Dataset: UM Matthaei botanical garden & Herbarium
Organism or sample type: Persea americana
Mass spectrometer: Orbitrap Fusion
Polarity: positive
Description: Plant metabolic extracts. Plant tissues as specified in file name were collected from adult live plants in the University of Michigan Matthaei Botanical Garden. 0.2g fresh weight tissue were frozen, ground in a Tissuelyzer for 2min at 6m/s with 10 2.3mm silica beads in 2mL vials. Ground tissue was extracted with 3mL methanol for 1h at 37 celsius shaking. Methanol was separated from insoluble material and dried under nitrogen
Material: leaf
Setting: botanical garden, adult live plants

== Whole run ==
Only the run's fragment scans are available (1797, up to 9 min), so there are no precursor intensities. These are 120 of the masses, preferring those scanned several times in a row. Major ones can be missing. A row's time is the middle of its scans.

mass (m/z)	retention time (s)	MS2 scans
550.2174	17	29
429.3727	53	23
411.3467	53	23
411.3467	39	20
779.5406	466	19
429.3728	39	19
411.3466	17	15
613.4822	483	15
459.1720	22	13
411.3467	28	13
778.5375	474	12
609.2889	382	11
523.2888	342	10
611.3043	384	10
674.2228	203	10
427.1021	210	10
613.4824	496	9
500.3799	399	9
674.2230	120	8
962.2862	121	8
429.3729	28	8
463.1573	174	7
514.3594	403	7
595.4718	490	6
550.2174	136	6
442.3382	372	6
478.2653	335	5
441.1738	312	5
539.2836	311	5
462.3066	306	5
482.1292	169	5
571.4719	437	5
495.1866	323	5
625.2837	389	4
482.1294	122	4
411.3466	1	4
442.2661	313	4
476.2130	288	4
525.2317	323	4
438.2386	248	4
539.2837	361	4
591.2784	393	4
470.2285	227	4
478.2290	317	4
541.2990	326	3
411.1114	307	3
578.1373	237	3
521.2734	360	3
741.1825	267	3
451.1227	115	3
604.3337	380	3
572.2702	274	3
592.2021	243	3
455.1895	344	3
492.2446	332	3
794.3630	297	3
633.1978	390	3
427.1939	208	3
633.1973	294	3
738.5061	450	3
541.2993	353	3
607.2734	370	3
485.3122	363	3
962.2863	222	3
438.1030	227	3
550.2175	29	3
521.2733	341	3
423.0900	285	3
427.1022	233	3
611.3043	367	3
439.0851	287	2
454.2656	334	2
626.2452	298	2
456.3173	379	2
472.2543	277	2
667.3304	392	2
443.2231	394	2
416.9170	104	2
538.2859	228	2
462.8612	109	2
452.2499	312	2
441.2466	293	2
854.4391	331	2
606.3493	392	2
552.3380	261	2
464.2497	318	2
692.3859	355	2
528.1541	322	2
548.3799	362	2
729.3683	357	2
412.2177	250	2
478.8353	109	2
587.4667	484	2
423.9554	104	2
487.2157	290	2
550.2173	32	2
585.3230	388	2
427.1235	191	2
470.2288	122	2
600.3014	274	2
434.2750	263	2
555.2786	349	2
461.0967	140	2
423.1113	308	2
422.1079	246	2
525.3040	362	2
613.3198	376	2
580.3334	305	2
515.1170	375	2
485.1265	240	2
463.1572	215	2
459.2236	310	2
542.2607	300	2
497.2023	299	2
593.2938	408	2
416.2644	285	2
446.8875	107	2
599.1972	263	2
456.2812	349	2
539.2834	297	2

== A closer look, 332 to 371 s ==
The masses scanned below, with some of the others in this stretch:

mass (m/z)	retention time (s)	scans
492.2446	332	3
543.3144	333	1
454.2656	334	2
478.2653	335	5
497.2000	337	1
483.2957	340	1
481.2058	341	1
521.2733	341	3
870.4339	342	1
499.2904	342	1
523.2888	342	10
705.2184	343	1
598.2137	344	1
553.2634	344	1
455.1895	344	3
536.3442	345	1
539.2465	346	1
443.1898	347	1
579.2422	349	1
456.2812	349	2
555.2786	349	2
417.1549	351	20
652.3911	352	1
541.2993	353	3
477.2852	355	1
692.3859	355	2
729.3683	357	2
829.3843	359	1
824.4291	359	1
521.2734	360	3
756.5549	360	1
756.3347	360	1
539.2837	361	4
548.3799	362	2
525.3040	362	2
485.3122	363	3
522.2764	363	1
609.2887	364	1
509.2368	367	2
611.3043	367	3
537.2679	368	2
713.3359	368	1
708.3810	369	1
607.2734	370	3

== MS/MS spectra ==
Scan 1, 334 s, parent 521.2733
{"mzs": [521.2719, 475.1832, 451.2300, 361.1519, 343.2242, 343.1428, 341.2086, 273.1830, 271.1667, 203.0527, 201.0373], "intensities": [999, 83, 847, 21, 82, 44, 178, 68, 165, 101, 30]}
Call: C26H42NaO9+; most likely C26H42O9 as [M+Na]+. No structure assigned.
Peaks: m/z 521.2719 C26H42NaO9+ (precursor) | m/z 451.2300 C22H36NaO8+ loss of C4H6O | m/z 343.2242 C20H32NaO3+ loss of C6H10O6 | m/z 341.2086 C20H30NaO3+ loss of C6H12O6 | m/z 273.1830 C16H26NaO2+ | m/z 271.1667 C16H24NaO2+ | m/z 203.0527 C6H12NaO6+

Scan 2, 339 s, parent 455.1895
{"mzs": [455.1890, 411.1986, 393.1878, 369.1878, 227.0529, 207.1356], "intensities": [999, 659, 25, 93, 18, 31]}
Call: C20H32NaO10+; most likely C20H32O10 as [M+Na]+. No structure assigned.
Peaks: m/z 455.1890 C20H32NaO10+ (precursor) | m/z 411.1986 C19H32NaO8+ loss of CO2 | m/z 369.1878 C17H30NaO7+ loss of C3H2O3 | m/z 207.1356 C11H20NaO2+

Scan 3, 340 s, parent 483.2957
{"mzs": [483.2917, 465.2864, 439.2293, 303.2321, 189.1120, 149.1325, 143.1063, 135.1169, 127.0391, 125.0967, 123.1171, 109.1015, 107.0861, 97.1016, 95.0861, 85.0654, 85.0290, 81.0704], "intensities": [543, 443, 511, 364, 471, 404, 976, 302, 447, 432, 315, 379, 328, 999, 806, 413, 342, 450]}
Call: Ion formula C26H43O8+; adduct and structure open.
Peaks: m/z 483.2917 C26H43O8+ (precursor) | m/z 465.2864 C26H41O7+ loss of H2O | m/z 303.2321 C20H31O2+ loss of C6H12O6 | m/z 189.1120 C9H17O4+ | m/z 149.1325 C11H17+ | m/z 143.1063 C8H15O2+ | m/z 135.1169 C10H15+ | m/z 127.0391 C6H7O3+ | m/z 125.0967 C8H13O+ | m/z 123.1171 C9H15+ | m/z 109.1015 C8H13+ | m/z 107.0861 C8H11+ | m/z 97.1016 C7H13+ | m/z 95.0861 C7H11+ | m/z 85.0654 C5H9O+ | m/z 85.0290 C4H5O2+ | m/z 81.0704 C6H9+

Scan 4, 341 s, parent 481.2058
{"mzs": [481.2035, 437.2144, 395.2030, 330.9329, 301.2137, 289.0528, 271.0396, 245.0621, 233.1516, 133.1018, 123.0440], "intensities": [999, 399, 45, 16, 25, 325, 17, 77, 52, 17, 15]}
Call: C22H34NaO10+; most likely C22H34O10 as [M+Na]+. No structure assigned.
Peaks: m/z 481.2035 C22H34NaO10+ (precursor) | m/z 437.2144 C21H34NaO8+ loss of CO2 | m/z 395.2030 C19H32NaO7+ loss of C3H2O3 | m/z 301.2137 C18H30NaO2+ loss of C4H4O8 | m/z 289.0528 C9H14NaO9+ loss of C13H20O | m/z 233.1516 C13H22NaO2+ | m/z 133.1018 C10H13+
Chance of each structure for C22H34O10 [M+Na]+: CC1=CC(O)CC(C)(C)C1C=CC(C)OC1OC(COC(=O)CC(=O)O)C(O)C(O)C1O (in silico) (0.10) | CC1=C(C=CC(C)O)C(C)(C)CC(OC2OC(COC(=O)CC(=O)O)C(O)C(O)C2O)C1 (in silico) (0.04) | not listed (0.86)

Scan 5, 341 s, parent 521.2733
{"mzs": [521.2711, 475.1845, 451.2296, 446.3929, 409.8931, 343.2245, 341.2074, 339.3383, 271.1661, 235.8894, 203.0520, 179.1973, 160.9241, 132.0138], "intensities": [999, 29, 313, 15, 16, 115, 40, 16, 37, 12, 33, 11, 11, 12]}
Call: C26H42NaO9+; most likely C26H42O9 as [M+Na]+. No structure assigned.
Peaks: m/z 521.2711 C26H42NaO9+ (precursor) | m/z 451.2296 C22H36NaO8+ loss of C4H6O | m/z 343.2245 C20H32NaO3+ loss of C6H10O6 | m/z 271.1661 C16H24NaO2+ | m/z 203.0520 C6H12NaO6+

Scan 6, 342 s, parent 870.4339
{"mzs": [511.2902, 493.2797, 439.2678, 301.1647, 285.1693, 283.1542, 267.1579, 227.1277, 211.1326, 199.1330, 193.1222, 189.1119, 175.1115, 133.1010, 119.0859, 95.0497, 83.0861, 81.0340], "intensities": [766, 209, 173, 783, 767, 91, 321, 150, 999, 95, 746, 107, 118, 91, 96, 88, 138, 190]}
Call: Best ion formula, uncertain: C39H68NO20+.
Peaks: m/z 511.2902 C27H43O9+ | m/z 493.2797 C27H41O8+ | m/z 439.2678 C24H39O7+ | m/z 301.1647 C15H25O6+ | m/z 285.1693 C15H25O5+ | m/z 283.1542 C15H23O5+ | m/z 227.1277 C12H19O4+ | m/z 211.1326 C12H19O3+ | m/z 199.1330 C11H19O3+ | m/z 193.1222 C12H17O2+ | m/z 189.1119 C9H17O4+ | m/z 175.1115 C12H15O+ | m/z 133.1010 C10H13+ | m/z 119.0859 C9H11+ | m/z 95.0497 C6H7O+ | m/z 83.0861 C6H11+ | m/z 81.0340 C5H5O+

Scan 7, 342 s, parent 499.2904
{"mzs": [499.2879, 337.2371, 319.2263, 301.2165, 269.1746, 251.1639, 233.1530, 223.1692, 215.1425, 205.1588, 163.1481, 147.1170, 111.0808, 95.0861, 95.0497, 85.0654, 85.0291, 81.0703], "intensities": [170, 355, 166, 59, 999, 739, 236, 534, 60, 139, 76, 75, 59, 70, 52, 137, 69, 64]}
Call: Elutes with scan 1, and together they fit one molecule, C26H42O9, as [M+Na]+ there and [M+H]+ here. That would make the ion C26H43O9+.
Peaks: m/z 499.2879 C26H43O9+ (precursor) | m/z 337.2371 C20H33O4+ loss of C6H10O5 | m/z 319.2263 C20H31O3+ loss of C6H12O6 | m/z 301.2165 C20H29O2+ loss of C6H14O7 | m/z 269.1746 C15H25O4+ | m/z 251.1639 C15H23O3+ | m/z 233.1530 C15H21O2+ | m/z 223.1692 C14H23O2+ | m/z 215.1425 C15H19O+ | m/z 205.1588 C14H21O+ | m/z 163.1481 C12H19+ | m/z 147.1170 C11H15+ | m/z 111.0808 C7H11O+ | m/z 95.0861 C7H11+ | m/z 95.0497 C6H7O+ | m/z 85.0654 C5H9O+ | m/z 85.0291 C4H5O2+ | m/z 81.0703 C6H9+

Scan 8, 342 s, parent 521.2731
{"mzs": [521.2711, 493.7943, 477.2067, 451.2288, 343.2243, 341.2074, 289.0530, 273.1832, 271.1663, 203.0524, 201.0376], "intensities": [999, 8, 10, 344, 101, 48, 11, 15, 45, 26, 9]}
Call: C26H42NaO9+; most likely C26H42O9 as [M+Na]+. No structure assigned.
Peaks: m/z 521.2711 C26H42NaO9+ (precursor) | m/z 451.2288 C22H36NaO8+ loss of C4H6O | m/z 343.2243 C20H32NaO3+ loss of C6H10O6 | m/z 273.1832 C16H26NaO2+ | m/z 271.1663 C16H24NaO2+ | m/z 203.0524 C6H12NaO6+

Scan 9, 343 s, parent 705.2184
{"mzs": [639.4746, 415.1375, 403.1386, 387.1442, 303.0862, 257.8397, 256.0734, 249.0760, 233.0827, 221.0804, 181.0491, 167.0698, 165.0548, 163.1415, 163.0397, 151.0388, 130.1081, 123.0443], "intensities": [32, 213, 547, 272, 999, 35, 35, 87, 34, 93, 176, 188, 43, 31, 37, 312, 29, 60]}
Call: Ranked ion formulas (unconfirmed): C37H37O14+, score 0.67. Top candidate: [M+H]+ of C37H36O14. Under C37H37O14+: peaks explained: 415.1375 C22H23O8+, 403.1386 C21H23O8+, 387.1442 C21H23O7+, 303.0862 C16H15O6+, 249.0760 C13H13O5+, 221.0804 C12H13O4+, 181.0491 C9H9O4+, 167.0698 C9H11O3+, 165.0548 C9H9O3+, 151.0388 C8H7O3+, 123.0443 C7H7O2+.

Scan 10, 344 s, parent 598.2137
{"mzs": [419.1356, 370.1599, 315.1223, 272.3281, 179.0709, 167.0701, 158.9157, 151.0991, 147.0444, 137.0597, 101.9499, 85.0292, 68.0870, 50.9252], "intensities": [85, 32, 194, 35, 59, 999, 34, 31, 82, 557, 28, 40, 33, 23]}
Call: Best ion formula, uncertain: C27H36NO14+.
Peaks: m/z 419.1356 C21H23O9+ loss of C6H13NO5 | m/z 315.1223 C18H19O5+ | m/z 179.0709 C10H11O3+ | m/z 167.0701 C9H11O3+ | m/z 147.0444 C9H7O2+ | m/z 137.0597 C8H9O2+ | m/z 85.0292 C4H5O2+

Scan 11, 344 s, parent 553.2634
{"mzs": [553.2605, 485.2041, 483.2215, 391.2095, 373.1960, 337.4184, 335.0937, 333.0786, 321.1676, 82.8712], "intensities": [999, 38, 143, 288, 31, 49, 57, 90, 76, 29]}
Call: Best ion formula, uncertain: C26H42NaO11+. This scan alone may not settle the call.
Peaks: m/z 553.2605 C26H42NaO11+ (precursor) | m/z 391.2095 C20H32NaO6+ loss of C6H10O5 | m/z 335.0937 C11H20NaO10+ | m/z 333.0786 C11H18NaO10+ | m/z 321.1676 C16H26NaO5+

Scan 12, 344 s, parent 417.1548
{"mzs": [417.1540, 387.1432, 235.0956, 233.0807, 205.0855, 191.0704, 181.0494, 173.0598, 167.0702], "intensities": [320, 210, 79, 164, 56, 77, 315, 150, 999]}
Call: Tentatively Ciwujiatone, COc1cc(C(=O)C2COC(c3cc(OC)c(O)c(OC)c3)C2CO)cc(OC)c1O (C22H26O9, [M+H-H2O]+).
Peaks: m/z 417.1540 C22H25O8+ (precursor) | m/z 387.1432 C21H23O7+ loss of CH2O | m/z 235.0956 C13H15O4+ loss of C9H10O4 | m/z 233.0807 C13H13O4+ loss of C9H12O4 | m/z 205.0855 C12H13O3+ | m/z 191.0704 C11H11O3+ | m/z 181.0494 C9H9O4+ | m/z 173.0598 C11H9O2+ | m/z 167.0702 C9H11O3+
Chance of each structure for C22H26O9 [M+H-H2O]+: Ciwujiatone, COc1cc(C(=O)C2COC(c3cc(OC)c(O)c(OC)c3)C2CO)cc(OC)c1O (0.60) | COc1cc(C2OCC3C2COC3(O)c2cc(OC)c(O)c(OC)c2)cc(OC)c1O (in silico) (0.03) | not listed (0.37)

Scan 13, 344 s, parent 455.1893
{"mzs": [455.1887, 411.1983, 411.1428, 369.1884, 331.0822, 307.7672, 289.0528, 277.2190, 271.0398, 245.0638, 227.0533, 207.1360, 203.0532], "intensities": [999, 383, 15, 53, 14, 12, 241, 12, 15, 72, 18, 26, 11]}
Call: C20H32NaO10+; most likely C20H32O10 as [M+Na]+. No structure assigned.
Peaks: m/z 455.1887 C20H32NaO10+ (precursor) | m/z 411.1983 C19H32NaO8+ loss of CO2 | m/z 369.1884 C17H30NaO7+ loss of C3H2O3 | m/z 289.0528 C9H14NaO9+ loss of C11H18O | m/z 245.0638 C8H14NaO7+ | m/z 227.0533 C8H12NaO6+ | m/z 207.1360 C11H20NaO2+

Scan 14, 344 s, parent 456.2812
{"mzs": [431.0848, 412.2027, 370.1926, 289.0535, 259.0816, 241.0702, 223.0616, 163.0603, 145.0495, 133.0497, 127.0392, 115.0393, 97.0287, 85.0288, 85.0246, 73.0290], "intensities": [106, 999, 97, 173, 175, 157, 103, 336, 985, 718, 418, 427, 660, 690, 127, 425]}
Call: C20H42NO10+; most likely C20H38O10 as [M+NH4]+. No structure assigned. Likely class: Fatty Acyls.
Peaks: m/z 241.0702 C11H13O6+ | m/z 163.0603 C6H11O5+ | m/z 145.0495 C6H9O4+ | m/z 133.0497 C5H9O4+ | m/z 127.0392 C6H7O3+ | m/z 115.0393 C5H7O3+ | m/z 97.0287 C5H5O2+ | m/z 85.0288 C4H5O2+ | m/z 73.0290 C3H5O2+
Chance of each structure for C20H38O10 [M+NH4]+: CCCCCCCCCOC1OC(COC2OCC(O)C(O)C2O)C(O)C(O)C1O (in silico) (0.17) | CCCCCCCCOC1OC(COC2OC(C)C(O)C(O)C2O)C(O)C(O)C1O (0.03) | not listed (0.80)

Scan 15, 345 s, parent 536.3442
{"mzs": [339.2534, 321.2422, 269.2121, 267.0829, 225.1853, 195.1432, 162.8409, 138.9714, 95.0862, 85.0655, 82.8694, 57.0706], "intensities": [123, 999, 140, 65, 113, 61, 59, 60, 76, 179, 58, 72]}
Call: Small ions: 95.0862 C7H11+, 85.0655 C5H9O+, 57.0706 C4H9+.

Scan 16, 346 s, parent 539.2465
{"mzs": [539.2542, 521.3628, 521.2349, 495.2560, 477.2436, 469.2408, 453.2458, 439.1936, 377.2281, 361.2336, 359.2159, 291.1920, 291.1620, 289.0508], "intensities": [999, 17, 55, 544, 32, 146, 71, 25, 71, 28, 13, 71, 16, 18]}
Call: Ranked ion formulas (unconfirmed): C22H39N2O13+, score 0.11. Precursor loses H2O to 521.2349, CO2 to 495.2560, C3H2O3 to 453.2458.

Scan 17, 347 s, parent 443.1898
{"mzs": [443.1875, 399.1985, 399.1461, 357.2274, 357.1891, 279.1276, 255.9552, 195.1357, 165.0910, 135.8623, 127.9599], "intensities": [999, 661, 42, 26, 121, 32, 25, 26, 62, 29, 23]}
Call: C19H32NaO10+; most likely C19H32O10 as [M+Na]+. No structure assigned.
Peaks: m/z 443.1875 C19H32NaO10+ (precursor) | m/z 399.1985 C18H32NaO8+ loss of CO2 | m/z 357.1891 C16H30NaO7+ loss of C3H2O3 | m/z 165.0910 C10H13O2+

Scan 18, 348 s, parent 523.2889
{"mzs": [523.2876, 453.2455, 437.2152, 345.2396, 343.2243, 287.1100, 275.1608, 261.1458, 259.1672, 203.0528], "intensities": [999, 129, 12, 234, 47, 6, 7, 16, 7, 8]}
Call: C26H44NaO9+; most likely C26H44O9 as [M+Na]+. No structure assigned.
Peaks: m/z 523.2876 C26H44NaO9+ (precursor) | m/z 453.2455 C22H38NaO8+ loss of C4H6O | m/z 437.2152 C21H34NaO8+ loss of C5H10O | m/z 345.2396 C20H34NaO3+ loss of C6H10O6 | m/z 343.2243 C20H32NaO3+ loss of C6H12O6 | m/z 261.1458 C14H22NaO3+

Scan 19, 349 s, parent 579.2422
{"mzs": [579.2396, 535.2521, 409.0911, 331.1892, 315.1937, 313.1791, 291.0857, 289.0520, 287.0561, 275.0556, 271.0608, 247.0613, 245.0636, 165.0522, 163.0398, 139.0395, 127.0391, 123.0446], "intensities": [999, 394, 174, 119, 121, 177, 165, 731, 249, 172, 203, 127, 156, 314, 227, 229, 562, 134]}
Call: Precursor loses CO2 to 535.2521. Small ions: 139.0395 C7H7O3+, 127.0391 C6H7O3+, 123.0446 C7H7O2+.

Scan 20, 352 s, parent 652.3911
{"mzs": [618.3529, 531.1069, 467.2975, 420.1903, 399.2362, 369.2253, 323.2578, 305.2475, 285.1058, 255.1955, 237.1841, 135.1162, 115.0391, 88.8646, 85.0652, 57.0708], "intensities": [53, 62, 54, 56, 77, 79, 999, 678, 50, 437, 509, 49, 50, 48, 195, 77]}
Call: Best ion formula, uncertain: C31H58NO13+.
Peaks: m/z 323.2578 C20H35O3+ | m/z 305.2475 C20H33O2+ | m/z 255.1955 C15H27O3+ | m/z 237.1841 C15H25O2+ | m/z 135.1162 C10H15+ | m/z 115.0391 C5H7O3+ | m/z 85.0652 C5H9O+ | m/z 57.0708 C4H9+
Chance of each structure for C31H54O13 [M+NH4]+: C=CC(C)(O)CCC1C(C)(OC2OCC(O)C(O)C2O)CCC2C(C)(CO)C(OC3OC(CO)C(O)C(O)C3O)CCC12C (0.14) | not listed (0.86)

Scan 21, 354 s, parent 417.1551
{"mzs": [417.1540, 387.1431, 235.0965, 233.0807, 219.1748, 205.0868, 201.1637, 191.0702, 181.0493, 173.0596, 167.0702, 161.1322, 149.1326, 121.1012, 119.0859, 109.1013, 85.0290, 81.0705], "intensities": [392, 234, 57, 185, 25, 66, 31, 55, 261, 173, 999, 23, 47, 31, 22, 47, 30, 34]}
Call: Tentatively Ciwujiatone, COc1cc(C(=O)C2COC(c3cc(OC)c(O)c(OC)c3)C2CO)cc(OC)c1O (C22H26O9, [M+H-H2O]+).
Peaks: m/z 417.1540 C22H25O8+ (precursor) | m/z 387.1431 C21H23O7+ loss of CH2O | m/z 235.0965 C13H15O4+ loss of C9H10O4 | m/z 233.0807 C13H13O4+ loss of C9H12O4 | m/z 205.0868 C12H13O3+ | m/z 191.0702 C11H11O3+ | m/z 181.0493 C9H9O4+ | m/z 173.0596 C11H9O2+ | m/z 167.0702 C9H11O3+ | m/z 149.1326 C11H17+ | m/z 109.1013 C8H13+
Chance of each structure for C22H26O9 [M+H-H2O]+: Ciwujiatone, COc1cc(C(=O)C2COC(c3cc(OC)c(O)c(OC)c3)C2CO)cc(OC)c1O (0.57) | COc1cc(C2OCC3C2COC3(O)c2cc(OC)c(O)c(OC)c2)cc(OC)c1O (in silico) (0.03) | not listed (0.40)

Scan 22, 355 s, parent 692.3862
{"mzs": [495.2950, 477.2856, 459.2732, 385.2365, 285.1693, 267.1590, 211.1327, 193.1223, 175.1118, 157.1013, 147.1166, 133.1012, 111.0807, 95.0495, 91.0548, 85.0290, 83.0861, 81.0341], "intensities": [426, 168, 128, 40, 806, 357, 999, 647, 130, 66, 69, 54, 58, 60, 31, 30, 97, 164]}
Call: Probably MGDG 24:4;O4, C33H54O14, as [M+NH4]+.
Peaks: m/z 495.2950 C27H43O8+ loss of C6H15NO6 | m/z 285.1693 C15H25O5+ | m/z 267.1590 C15H23O4+ | m/z 211.1327 C12H19O3+ | m/z 193.1223 C12H17O2+ | m/z 175.1118 C12H15O+ | m/z 157.1013 C12H13+ | m/z 147.1166 C11H15+ | m/z 133.1012 C10H13+ | m/z 111.0807 C7H11O+ | m/z 95.0495 C6H7O+ | m/z 83.0861 C6H11+ | m/z 81.0341 C5H5O+

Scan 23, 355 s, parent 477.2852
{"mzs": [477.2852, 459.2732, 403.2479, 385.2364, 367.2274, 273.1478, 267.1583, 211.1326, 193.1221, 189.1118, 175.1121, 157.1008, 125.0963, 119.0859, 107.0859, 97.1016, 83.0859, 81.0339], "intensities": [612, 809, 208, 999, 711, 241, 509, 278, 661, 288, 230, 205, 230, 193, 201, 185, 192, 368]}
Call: Ion formula C27H41O7+; adduct and structure open.
Peaks: m/z 477.2852 C27H41O7+ (precursor) | m/z 459.2732 C27H39O6+ loss of H2O | m/z 403.2479 C24H35O5+ loss of C3H6O2 | m/z 385.2364 C24H33O4+ loss of C3H8O3 | m/z 367.2274 C24H31O3+ | m/z 273.1478 C17H21O3+ | m/z 267.1583 C15H23O4+ | m/z 211.1326 C12H19O3+ | m/z 193.1221 C12H17O2+ | m/z 189.1118 C9H17O4+ | m/z 175.1121 C12H15O+ | m/z 157.1008 C12H13+ | m/z 125.0963 C8H13O+ | m/z 119.0859 C9H11+ | m/z 107.0859 C8H11+ | m/z 97.1016 C7H13+ | m/z 83.0859 C6H11+ | m/z 81.0339 C5H5O+

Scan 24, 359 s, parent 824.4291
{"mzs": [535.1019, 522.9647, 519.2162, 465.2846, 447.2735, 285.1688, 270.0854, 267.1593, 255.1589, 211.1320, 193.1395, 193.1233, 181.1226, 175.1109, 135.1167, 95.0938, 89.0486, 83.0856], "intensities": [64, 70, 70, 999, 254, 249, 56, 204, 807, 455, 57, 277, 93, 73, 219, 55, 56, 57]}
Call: Best ion formula, uncertain: C38H66NO18+.
Peaks: m/z 465.2846 C26H41O7+ | m/z 447.2735 C26H39O6+ | m/z 285.1688 C15H25O5+ | m/z 267.1593 C15H23O4+ | m/z 255.1589 C14H23O4+ | m/z 211.1320 C12H19O3+ | m/z 193.1233 C12H17O2+ | m/z 181.1226 C11H17O2+ | m/z 175.1109 C12H15O+ | m/z 135.1167 C10H15+ | m/z 83.0856 C6H11+

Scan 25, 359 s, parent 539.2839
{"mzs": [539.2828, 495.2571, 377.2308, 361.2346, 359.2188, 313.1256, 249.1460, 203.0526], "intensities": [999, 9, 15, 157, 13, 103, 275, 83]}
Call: C26H44NaO10+; most likely C26H44O10 as [M+Na]+. No structure assigned.
Peaks: m/z 539.2828 C26H44NaO10+ (precursor) | m/z 377.2308 C20H34NaO5+ loss of C6H10O5 | m/z 361.2346 C20H34NaO4+ loss of C6H10O6 | m/z 359.2188 C20H32NaO4+ loss of C6H12O6 | m/z 313.1256 C13H22NaO7+ | m/z 249.1460 C13H22NaO3+ | m/z 203.0526 C6H12NaO6+

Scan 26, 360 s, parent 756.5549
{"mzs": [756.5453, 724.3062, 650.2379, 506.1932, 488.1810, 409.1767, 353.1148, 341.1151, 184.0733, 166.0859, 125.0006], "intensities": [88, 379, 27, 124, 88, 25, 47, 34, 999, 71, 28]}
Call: phosphatidylcholine; PC 34:3; C42H78NO8P; [M+H]+.
Peaks: m/z 756.5453 C42H79NO8P+ (precursor) | m/z 353.1148 C17H22O6P+ | m/z 184.0733 C5H15NO4P+ | m/z 166.0859 C9H12NO2+

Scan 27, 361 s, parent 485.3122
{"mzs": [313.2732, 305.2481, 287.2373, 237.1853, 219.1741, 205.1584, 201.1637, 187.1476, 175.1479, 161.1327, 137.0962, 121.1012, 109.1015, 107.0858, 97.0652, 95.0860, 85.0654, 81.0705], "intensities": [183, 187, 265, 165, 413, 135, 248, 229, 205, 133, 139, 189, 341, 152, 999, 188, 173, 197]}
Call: Best ion formula, uncertain: C26H45O8+.
Peaks: m/z 313.2732 C19H37O3+ loss of C7H8O5 | m/z 305.2481 C20H33O2+ loss of C6H12O6 | m/z 287.2373 C20H31O+ loss of C6H14O7 | m/z 237.1853 C15H25O2+ | m/z 219.1741 C15H23O+ | m/z 205.1584 C14H21O+ | m/z 201.1637 C15H21+ | m/z 187.1476 C14H19+ | m/z 175.1479 C13H19+ | m/z 161.1327 C12H17+ | m/z 137.0962 C9H13O+ | m/z 121.1012 C9H13+ | m/z 109.1015 C8H13+ | m/z 107.0858 C8H11+ | m/z 97.0652 C6H9O+ | m/z 95.0860 C7H11+ | m/z 85.0654 C5H9O+ | m/z 81.0705 C6H9+

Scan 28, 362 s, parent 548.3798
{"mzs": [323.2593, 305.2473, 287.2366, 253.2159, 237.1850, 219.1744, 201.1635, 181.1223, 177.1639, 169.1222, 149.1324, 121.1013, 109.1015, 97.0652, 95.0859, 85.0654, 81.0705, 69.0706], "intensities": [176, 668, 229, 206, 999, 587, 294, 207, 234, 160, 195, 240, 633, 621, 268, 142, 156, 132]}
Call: Best ion formula, uncertain: C28H54NO9+. This scan alone may not settle the call.
Peaks: m/z 323.2593 C20H35O3+ | m/z 287.2366 C20H31O+ | m/z 253.2159 C16H29O2+ | m/z 237.1850 C15H25O2+ | m/z 219.1744 C15H23O+ | m/z 201.1635 C15H21+ | m/z 181.1223 C11H17O2+ | m/z 177.1639 C13H21+ | m/z 169.1222 C10H17O2+ | m/z 149.1324 C11H17+ | m/z 121.1013 C9H13+ | m/z 109.1015 C8H13+ | m/z 97.0652 C6H9O+ | m/z 95.0859 C7H11+ | m/z 85.0654 C5H9O+ | m/z 81.0705 C6H9+ | m/z 69.0706 C5H9+

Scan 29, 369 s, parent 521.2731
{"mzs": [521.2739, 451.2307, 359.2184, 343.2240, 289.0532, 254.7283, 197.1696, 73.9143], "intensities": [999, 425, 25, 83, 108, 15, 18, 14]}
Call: Best ion formula, uncertain: C26H42NaO9+.
Peaks: m/z 521.2739 C26H42NaO9+ (precursor) | m/z 451.2307 C22H36NaO8+ loss of C4H6O | m/z 359.2184 C20H32NaO4+ loss of C6H10O5 | m/z 343.2240 C20H32NaO3+ loss of C6H10O6 | m/z 289.0532 C9H14NaO9+

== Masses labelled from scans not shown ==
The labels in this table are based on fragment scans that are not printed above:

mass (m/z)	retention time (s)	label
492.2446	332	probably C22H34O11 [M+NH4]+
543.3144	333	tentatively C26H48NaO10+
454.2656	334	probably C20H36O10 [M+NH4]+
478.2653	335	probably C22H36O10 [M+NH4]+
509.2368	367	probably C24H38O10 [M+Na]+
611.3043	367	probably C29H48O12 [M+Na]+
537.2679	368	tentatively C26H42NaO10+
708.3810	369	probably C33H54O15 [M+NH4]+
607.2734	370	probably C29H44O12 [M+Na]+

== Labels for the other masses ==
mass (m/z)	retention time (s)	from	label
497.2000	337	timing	probably [M+Na]+ of the molecule that gives 492.2446 (C22H34O11)
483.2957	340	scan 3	C26H43O8+
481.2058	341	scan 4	probably C22H34O10 [M+Na]+
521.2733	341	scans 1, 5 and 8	probably C26H42O9 [M+Na]+
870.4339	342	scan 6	tentatively C39H68NO20+
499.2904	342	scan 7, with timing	probably [M+H]+ of the molecule that gives 521.2733 (C26H42O9)
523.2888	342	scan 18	probably C26H44O9 [M+Na]+
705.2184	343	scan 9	unknown
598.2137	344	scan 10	tentatively C27H36NO14+
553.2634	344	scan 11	tentatively C26H42NaO11+
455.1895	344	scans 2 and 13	probably C20H32O10 [M+Na]+
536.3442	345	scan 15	unknown
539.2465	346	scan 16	unknown
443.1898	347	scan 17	probably C19H32O10 [M+Na]+
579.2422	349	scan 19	unknown
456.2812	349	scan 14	probably C20H38O10 [M+NH4]+
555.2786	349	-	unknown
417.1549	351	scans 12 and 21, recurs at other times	tentatively Ciwujiatone, C22H26O9 [M+H-H2O]+ (perhaps background, or a peak's tail)
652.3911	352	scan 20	tentatively C31H58NO13+
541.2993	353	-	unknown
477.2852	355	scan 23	C27H41O7+
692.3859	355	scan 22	likely MGDG 24:4;O4, C33H54O14 [M+NH4]+
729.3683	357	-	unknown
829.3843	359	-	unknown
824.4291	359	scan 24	tentatively C38H66NO18+
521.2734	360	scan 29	tentatively C26H42NaO9+
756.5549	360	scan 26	PC 34:3, C42H78NO8P [M+H]+
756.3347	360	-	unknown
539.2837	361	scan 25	probably C26H44O10 [M+Na]+
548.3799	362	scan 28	tentatively C28H54NO9+
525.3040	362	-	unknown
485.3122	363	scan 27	tentatively C26H45O8+
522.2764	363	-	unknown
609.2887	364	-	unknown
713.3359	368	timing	probably [M+Na]+ of the molecule that gives 708.3810 (C33H54O15)

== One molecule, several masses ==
- At 332 s, 2 masses probably come from one molecule, C22H34O11: 492.2446 [M+NH4]+ and 497.2000 [M+Na]+.
- At 341 s, 2 masses probably come from one molecule, C26H42O9: 521.2733 [M+Na]+ and 499.2904 [M+H]+.
- At 369 s, 2 masses probably come from one molecule, C33H54O15: 708.3810 [M+NH4]+ and 713.3359 [M+Na]+.